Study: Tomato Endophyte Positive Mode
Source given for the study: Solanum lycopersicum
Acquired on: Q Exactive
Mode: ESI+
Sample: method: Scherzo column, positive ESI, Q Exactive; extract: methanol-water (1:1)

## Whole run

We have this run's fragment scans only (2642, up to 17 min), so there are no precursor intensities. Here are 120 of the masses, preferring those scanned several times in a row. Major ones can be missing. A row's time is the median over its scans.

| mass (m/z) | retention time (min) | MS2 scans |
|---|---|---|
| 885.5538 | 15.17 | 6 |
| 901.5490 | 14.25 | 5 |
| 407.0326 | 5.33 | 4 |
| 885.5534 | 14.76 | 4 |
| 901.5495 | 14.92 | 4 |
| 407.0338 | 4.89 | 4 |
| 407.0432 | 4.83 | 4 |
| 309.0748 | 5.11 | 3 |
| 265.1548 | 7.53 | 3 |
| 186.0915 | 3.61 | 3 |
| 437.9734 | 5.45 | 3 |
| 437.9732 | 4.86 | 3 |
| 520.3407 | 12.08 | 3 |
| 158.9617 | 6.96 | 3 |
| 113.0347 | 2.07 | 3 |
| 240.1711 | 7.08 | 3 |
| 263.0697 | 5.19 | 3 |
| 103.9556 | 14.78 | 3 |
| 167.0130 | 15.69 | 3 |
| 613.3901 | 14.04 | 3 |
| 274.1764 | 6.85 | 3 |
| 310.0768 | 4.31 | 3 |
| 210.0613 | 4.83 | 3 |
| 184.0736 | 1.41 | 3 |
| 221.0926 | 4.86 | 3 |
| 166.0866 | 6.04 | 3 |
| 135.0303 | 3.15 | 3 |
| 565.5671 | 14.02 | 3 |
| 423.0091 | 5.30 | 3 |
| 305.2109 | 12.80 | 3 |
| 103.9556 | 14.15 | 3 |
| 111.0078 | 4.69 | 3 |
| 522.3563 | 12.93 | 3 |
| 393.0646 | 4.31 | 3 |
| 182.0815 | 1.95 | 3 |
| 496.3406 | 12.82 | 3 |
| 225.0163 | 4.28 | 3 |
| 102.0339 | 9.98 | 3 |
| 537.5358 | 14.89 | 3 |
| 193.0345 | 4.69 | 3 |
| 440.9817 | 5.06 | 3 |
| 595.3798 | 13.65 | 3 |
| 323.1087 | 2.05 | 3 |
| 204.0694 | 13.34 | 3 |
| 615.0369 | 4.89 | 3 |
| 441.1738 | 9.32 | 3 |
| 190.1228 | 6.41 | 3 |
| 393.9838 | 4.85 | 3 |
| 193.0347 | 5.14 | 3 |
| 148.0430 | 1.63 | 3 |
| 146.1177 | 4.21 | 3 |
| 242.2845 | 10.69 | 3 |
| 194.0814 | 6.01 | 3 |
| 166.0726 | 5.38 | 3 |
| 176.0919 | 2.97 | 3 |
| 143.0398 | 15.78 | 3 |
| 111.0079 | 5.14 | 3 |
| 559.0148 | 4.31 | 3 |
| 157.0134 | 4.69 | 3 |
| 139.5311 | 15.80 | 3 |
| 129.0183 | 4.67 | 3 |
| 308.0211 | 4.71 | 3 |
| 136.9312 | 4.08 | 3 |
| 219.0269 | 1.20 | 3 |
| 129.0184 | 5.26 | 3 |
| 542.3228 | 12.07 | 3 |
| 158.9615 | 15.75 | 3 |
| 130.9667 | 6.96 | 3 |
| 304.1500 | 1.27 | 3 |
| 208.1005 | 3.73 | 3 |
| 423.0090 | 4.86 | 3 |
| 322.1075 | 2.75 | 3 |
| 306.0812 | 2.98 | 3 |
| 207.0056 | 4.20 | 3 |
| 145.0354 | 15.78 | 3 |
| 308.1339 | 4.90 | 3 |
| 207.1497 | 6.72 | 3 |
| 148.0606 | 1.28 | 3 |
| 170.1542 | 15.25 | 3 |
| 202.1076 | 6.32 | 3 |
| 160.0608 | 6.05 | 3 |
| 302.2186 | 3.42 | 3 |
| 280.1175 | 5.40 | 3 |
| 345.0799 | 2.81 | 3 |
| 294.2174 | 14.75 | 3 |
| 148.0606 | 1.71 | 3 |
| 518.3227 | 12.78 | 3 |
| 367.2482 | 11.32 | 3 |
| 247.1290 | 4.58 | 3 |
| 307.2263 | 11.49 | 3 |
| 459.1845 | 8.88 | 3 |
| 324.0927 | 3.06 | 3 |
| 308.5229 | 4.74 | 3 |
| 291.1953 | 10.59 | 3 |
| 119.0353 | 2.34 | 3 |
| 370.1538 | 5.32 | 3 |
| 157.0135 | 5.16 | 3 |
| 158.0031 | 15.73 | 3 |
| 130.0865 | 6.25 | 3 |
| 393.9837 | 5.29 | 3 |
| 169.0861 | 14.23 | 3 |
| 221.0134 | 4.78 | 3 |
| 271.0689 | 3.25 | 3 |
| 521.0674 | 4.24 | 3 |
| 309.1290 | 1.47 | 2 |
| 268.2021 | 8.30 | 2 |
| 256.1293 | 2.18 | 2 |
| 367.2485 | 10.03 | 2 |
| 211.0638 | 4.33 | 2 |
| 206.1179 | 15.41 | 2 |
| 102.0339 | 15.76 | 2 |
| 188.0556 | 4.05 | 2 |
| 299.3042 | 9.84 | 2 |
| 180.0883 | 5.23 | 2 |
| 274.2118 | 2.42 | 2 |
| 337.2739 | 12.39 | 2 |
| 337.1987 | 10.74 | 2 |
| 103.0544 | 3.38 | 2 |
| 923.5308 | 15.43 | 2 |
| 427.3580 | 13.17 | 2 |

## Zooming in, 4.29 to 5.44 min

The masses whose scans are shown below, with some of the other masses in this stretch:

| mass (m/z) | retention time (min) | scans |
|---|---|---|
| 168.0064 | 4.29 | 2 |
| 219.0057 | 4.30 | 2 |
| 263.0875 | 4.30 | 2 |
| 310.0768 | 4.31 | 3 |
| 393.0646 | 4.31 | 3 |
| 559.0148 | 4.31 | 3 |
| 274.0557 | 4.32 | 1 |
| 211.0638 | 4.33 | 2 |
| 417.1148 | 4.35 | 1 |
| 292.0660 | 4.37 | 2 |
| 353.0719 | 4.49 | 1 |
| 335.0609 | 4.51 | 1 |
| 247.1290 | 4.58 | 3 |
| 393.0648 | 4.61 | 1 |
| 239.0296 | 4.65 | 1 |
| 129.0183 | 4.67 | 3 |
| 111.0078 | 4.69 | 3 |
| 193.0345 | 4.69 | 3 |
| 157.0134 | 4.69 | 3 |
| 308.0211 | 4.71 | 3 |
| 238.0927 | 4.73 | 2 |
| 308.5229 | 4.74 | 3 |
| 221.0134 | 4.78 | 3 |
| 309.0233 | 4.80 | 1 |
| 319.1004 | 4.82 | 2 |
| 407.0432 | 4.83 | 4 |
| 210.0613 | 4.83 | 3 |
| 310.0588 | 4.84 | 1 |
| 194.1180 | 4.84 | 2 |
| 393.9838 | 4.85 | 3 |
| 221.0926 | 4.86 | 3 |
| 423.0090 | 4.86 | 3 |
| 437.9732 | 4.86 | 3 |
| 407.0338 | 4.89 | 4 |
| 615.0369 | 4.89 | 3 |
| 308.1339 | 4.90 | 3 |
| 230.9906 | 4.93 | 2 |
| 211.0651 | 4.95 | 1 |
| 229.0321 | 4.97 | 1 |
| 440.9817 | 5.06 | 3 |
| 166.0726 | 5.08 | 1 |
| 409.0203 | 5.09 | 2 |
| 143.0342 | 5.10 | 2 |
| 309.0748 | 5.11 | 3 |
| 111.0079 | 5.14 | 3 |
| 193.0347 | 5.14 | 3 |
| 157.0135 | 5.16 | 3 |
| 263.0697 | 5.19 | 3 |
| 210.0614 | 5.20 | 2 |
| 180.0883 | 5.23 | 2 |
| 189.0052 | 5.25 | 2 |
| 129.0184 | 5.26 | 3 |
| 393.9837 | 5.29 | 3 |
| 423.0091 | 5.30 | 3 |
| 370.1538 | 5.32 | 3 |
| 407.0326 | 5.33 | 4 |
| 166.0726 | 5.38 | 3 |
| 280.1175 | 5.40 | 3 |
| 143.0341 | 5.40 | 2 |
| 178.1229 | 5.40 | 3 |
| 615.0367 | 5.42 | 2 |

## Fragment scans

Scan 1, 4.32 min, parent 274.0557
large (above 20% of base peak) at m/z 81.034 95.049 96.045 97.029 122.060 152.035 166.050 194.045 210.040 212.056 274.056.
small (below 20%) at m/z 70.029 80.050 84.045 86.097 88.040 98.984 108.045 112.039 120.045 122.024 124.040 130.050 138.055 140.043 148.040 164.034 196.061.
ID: Ion formula probably C10H12NO8+.
Assigned peaks:
274.056 = C10H12NO8+ (precursor)
212.056 = C9H10NO5+
210.040 = C9H8NO5+
196.061 = C9H10NO4+
194.045 = C9H8NO4+
166.050 = C8H8NO3+
164.034 = C8H6NO3+
152.035 = C7H6NO3+
148.040 = C8H6NO2+
138.055 = C7H8NO2+
130.050 = C5H8NO3+
124.040 = C6H6NO2+
122.060 = C7H8NO+
122.024 = C6H4NO2+
120.045 = C7H6NO+
112.039 = C5H6NO2+
108.045 = C6H6NO+
97.029 = C5H5O2+
96.045 = C5H6NO+
95.049 = C6H7O+
88.040 = C3H6NO2+
84.045 = C4H6NO+
81.034 = C5H5O+
80.050 = C5H6N+
70.029 = C3H4NO+

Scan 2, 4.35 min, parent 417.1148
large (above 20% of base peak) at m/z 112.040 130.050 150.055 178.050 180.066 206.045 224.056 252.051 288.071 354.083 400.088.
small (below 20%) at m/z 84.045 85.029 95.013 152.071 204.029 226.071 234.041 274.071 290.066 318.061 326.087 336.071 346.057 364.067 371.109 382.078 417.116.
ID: Ion formula probably C16H21N2O11+.
Assigned peaks:
417.116 = C16H21N2O11+ (precursor)
400.088 = C16H18NO11+
382.078 = C16H16NO10+
371.109 = C15H19N2O9+
364.067 = C16H14NO9+
354.083 = C15H16NO9+
346.057 = C16H12NO8+
336.071 = C15H14NO8+
326.087 = C14H16NO8+
318.061 = C15H12NO7+
290.066 = C14H12NO6+
288.071 = C11H14NO8+
274.071 = C14H12NO5+
252.051 = C11H10NO6+
234.041 = C11H8NO5+
226.071 = C10H12NO5+
224.056 = C10H10NO5+
206.045 = C10H8NO4+
204.029 = C10H6NO4+
180.066 = C9H10NO3+
178.050 = C9H8NO3+
152.071 = C8H10NO2+
150.055 = C8H8NO2+
130.050 = C5H8NO3+
112.040 = C5H6NO2+
95.013 = C5H3O2+
85.029 = C4H5O2+
84.045 = C4H6NO+

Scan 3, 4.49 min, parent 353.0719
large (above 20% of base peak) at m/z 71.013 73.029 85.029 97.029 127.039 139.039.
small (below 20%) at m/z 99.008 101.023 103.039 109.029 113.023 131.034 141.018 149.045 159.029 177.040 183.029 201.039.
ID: Composition C12H17O12+; not identified further.
Assigned peaks:
201.039 = C8H9O6+
183.029 = C8H7O5+
177.040 = C6H9O6+
159.029 = C6H7O5+
149.045 = C5H9O5+
141.018 = C6H5O4+
139.039 = C7H7O3+
131.034 = C5H7O4+
127.039 = C6H7O3+
113.023 = C5H5O3+
109.029 = C6H5O2+
103.039 = C4H7O3+
101.023 = C4H5O3+
99.008 = C4H3O3+
97.029 = C5H5O2+
85.029 = C4H5O2+
73.029 = C3H5O2+
71.013 = C3H3O2+

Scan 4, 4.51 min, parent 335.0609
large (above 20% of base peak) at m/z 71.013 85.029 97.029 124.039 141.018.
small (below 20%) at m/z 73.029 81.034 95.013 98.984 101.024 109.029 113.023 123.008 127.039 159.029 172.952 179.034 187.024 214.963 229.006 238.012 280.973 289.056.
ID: Ion formula probably C12H15O11+.
Assigned peaks:
289.056 = C11H13O9+
187.024 = C7H7O6+
179.034 = C9H7O4+
159.029 = C6H7O5+
141.018 = C6H5O4+
127.039 = C6H7O3+
113.023 = C5H5O3+
109.029 = C6H5O2+
101.024 = C4H5O3+
97.029 = C5H5O2+
95.013 = C5H3O2+
85.029 = C4H5O2+
81.034 = C5H5O+
73.029 = C3H5O2+
71.013 = C3H3O2+

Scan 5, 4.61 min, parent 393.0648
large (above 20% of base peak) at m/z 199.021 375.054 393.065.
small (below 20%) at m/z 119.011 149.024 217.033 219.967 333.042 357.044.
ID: Tentatively Digalacturonate, O=C(O)C1OC(OC2C(C(=O)O)OC(O)C(O)C2O)C(O)C(O)C1O or a related isomer (C12H18O13, [M+Na]+).
Assigned peaks:
393.065 = C12H18NaO13+ (precursor)
375.054 = C12H16NaO12+
333.042 = C10H14NaO11+
217.033 = C6H10NaO7+
199.021 = C6H8NaO6+
149.024 = C8H5O3+
119.011 = C5H4NaO2+

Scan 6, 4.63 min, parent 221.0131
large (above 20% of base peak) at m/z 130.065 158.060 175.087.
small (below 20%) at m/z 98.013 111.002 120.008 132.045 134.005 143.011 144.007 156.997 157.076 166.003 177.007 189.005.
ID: No annotation.

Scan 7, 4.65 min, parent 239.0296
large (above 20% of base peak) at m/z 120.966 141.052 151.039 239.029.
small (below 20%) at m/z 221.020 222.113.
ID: Likely formula C5H13O7P ([M+Na]+, ion C5H13NaO7P+). Some main peaks are unassigned, so the spectrum may be mixed.

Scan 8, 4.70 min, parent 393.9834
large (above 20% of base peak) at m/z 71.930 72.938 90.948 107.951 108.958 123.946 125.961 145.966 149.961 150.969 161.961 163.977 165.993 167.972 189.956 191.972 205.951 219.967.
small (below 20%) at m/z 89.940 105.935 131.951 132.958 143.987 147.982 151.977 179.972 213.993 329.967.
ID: Reads as inorganic or metal-containing ion.

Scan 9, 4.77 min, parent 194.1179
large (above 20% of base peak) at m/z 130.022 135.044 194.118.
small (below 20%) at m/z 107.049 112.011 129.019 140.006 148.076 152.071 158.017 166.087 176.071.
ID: Likely formula C11H15NO2 ([M+H]+, ion C11H16NO2+).
Chance of each structure for C11H15NO2 [M+H]+:
2-phenyl-2-(propylamino)acetic acid, CCCNC(C(=O)O)c1ccccc1: 14%
none of these: 86%
Assigned peaks:
194.118 = C11H16NO2+ (precursor)
166.087 = C9H12NO2+
152.071 = C8H10NO2+
148.076 = C9H10NO+
135.044 = C8H7O2+
107.049 = C7H7O+

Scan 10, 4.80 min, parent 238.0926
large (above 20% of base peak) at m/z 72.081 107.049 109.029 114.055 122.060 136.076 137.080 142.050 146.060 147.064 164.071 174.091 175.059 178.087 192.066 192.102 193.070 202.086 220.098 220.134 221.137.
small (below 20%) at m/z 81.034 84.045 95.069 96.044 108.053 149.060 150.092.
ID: Small ions: 114.055 C5H8NO2+, 84.045 C4H6NO+, 72.081 C4H10N+. Possible markers: 84.045 (glutamate or glutamine fragment).

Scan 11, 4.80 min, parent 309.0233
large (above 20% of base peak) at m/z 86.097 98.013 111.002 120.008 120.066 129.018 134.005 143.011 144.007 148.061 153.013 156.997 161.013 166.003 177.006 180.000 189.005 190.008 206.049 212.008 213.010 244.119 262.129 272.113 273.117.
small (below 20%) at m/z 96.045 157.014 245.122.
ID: Small ions: 157.014 C6H5O5+, 96.045 C5H6NO+, 86.097 C5H12N+. Possible markers: 86.097 (leucine or isoleucine immonium).

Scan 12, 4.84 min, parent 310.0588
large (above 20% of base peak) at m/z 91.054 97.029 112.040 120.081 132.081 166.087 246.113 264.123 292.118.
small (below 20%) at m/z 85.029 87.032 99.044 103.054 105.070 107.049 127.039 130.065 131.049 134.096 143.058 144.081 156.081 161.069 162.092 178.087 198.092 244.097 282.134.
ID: Small ions: 156.081 C11H10N+, 144.081 C10H10N+, 134.096 C9H12N+, 132.081 C9H10N+, 130.065 C9H8N+, 127.039 C6H7O3+, 120.081 C8H10N+, 112.040 C5H6NO2+, 107.049 C7H7O+, 105.070 C8H9+, 103.054 C8H7+, 99.044 C5H7O2+, 97.029 C5H5O2+, 91.054 C7H7+, 85.029 C4H5O2+. Possible markers: 120.081 (phenylalanine immonium), 91.054 (benzyl or tropylium).

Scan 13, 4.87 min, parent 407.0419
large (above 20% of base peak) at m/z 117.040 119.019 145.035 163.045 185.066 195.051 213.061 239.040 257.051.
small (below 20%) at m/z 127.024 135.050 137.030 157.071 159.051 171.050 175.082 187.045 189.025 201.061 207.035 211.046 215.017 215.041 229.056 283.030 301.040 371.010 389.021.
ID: Ion formula probably C12H16NaO14+. Another ion of the same compound would help confirm this.
Assigned peaks:
301.040 = C8H13O12+
283.030 = C8H11O11+
257.051 = C7H13O10+
239.040 = C7H11O9+
229.056 = C6H13O9+
215.041 = C5H11O9+
215.017 = C6H8NaO7+
213.061 = C6H13O8+
211.046 = C6H11O8+
201.061 = C5H13O8+
195.051 = C6H11O7+
187.045 = C4H11O8+
185.066 = C5H13O7+
171.050 = C4H11O7+

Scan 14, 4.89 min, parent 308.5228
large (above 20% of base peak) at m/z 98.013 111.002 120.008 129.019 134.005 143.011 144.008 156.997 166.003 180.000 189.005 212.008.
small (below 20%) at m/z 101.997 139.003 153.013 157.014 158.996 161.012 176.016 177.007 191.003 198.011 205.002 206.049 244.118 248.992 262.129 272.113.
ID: Not annotated.

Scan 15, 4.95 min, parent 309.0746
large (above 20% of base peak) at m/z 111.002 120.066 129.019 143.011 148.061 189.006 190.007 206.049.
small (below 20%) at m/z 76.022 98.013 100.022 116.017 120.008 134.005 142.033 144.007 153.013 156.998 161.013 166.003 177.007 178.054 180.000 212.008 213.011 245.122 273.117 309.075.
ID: Small ions: 120.066 C4H10NO3+.

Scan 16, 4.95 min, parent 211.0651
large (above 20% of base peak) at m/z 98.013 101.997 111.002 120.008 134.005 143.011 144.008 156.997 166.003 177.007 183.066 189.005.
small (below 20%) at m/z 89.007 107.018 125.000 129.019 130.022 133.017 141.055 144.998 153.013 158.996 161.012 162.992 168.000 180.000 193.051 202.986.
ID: Unknown.

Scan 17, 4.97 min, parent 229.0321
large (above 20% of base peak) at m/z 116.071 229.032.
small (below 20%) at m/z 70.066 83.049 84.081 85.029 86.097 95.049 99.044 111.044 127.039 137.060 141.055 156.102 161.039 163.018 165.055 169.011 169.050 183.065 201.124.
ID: Small ions: 127.039 C6H7O3+, 85.029 C4H5O2+.

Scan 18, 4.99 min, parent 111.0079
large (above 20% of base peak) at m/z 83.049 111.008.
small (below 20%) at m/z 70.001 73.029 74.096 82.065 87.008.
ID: Composition C5H3O3+; not identified further. Possibly formed in the source.

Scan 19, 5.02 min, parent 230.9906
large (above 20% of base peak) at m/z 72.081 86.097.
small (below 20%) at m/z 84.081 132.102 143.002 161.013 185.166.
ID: Not annotated.

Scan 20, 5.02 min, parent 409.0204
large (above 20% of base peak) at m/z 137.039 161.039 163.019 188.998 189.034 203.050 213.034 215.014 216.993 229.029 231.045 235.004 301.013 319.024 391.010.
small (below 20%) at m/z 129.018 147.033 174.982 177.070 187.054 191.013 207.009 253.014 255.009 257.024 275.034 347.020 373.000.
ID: Reads as metal adduct ion.

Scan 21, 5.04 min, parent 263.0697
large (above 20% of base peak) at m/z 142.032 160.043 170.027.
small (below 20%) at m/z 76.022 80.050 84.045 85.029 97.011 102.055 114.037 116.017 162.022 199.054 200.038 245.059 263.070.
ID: Composition C9H15N2O5S+; not identified further.
Chance of each structure for C9H16N2O6S [M+H-H2O]+:
O=C(O)CCC(O)NC(CS)C(=O)NCC(=O)O (in silico): 16%
none of these: 84%
Assigned peaks:
263.070 = C9H15N2O5S+ (precursor)
245.059 = C9H13N2O4S+
200.038 = C8H10NO3S+
199.054 = C8H11N2O2S+
170.027 = C7H8NO2S+
162.022 = C5H8NO3S+
160.043 = C6H10NO2S+
142.032 = C6H8NOS+
116.017 = C4H6NOS+
114.037 = C5H8NS+
102.055 = C4H8NO2+
97.011 = C5H5S+
85.029 = C4H5O2+
84.045 = C4H6NO+
80.050 = C5H6N+
76.022 = C2H6NS+

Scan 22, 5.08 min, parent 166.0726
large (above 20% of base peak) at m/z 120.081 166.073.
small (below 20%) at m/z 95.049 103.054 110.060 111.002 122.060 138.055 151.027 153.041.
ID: Ion formula probably C6H8N5O+.

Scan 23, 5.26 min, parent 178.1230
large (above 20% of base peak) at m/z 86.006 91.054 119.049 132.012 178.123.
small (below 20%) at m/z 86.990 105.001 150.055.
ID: Composition C11H16NO+; not identified further.

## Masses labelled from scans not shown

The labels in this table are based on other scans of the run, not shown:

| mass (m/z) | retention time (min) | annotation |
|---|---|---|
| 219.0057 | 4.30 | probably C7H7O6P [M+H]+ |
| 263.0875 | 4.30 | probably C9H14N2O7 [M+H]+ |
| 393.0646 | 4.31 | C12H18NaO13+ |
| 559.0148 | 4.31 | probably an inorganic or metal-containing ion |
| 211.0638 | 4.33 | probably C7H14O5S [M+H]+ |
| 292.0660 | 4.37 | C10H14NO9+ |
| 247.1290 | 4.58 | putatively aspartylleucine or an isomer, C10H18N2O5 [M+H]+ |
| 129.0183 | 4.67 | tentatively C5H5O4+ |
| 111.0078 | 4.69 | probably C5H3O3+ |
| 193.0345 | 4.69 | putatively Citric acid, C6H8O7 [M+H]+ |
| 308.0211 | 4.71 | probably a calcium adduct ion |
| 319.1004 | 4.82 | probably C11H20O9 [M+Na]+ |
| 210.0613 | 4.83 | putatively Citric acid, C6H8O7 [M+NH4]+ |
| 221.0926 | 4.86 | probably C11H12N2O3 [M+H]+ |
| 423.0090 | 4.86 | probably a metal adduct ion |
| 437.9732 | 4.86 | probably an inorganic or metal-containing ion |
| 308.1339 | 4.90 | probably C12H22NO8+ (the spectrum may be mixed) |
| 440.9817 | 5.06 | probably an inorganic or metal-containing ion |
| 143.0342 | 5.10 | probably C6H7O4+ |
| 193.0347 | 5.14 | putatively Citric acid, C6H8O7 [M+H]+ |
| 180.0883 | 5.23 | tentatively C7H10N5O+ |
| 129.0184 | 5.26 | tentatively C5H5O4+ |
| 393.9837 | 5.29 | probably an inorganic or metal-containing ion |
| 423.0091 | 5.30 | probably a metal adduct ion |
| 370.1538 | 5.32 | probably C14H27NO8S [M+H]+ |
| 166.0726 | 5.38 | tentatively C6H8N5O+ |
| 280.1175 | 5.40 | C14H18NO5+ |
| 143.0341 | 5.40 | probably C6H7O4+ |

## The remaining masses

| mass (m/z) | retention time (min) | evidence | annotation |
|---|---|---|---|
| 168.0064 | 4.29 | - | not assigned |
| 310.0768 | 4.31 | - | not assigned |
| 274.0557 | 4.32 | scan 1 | tentatively C10H12NO8+ |
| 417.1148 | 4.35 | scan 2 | tentatively C16H21N2O11+ |
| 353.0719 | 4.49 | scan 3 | C12H17O12+ |
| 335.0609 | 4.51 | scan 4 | tentatively C12H15O11+ |
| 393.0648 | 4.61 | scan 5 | tentatively Digalacturonate or an isomer, C12H18O13 [M+Na]+ |
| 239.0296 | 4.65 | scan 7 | probably C5H13O7P [M+Na]+ (the spectrum may be mixed) |
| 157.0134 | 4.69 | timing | probably [M+H-2H2O]+ of the molecule that gives 193.0345 (putatively Citric acid) |
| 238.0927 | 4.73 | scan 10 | not assigned |
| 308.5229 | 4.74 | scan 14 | not assigned |
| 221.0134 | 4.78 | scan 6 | not assigned |
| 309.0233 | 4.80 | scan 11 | not assigned |
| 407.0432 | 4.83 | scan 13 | tentatively C12H16NaO14+ |
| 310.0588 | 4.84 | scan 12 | not assigned |
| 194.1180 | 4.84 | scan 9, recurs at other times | probably C11H15NO2 [M+H]+ (perhaps background, or a peak's tail) |
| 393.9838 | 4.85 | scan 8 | probably an inorganic or metal-containing ion |
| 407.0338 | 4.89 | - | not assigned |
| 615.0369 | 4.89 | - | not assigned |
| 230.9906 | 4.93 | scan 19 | not assigned |
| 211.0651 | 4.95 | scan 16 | not assigned |
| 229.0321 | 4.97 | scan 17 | not assigned |
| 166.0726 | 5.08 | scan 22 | tentatively C6H8N5O+ |
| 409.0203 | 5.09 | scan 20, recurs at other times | probably a metal adduct ion (perhaps background, or a peak's tail) |
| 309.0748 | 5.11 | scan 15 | not assigned |
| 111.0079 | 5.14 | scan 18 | probably C5H3O3+ |
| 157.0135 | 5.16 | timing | probably [M+H-2H2O]+ of the molecule that gives 193.0347 (putatively Citric acid) |
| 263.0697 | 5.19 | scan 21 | C9H15N2O5S+ |
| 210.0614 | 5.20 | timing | probably [M+NH4]+ of the molecule that gives 193.0347 (putatively Citric acid) |
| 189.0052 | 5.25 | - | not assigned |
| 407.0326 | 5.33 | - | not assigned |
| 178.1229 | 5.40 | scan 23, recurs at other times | probably C11H16NO+ (perhaps background, or a peak's tail) |
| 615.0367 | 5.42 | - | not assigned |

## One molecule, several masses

- At 4.69 min, 2 masses probably come from one molecule, putatively Citric acid (C6H8O7): 193.0345 [M+H]+ and 157.0134 [M+H-2H2O]+.
- At 5.14 min, 3 masses probably come from one molecule, putatively Citric acid (C6H8O7): 193.0347 [M+H]+, 210.0614 [M+NH4]+ and 157.0135 [M+H-2H2O]+.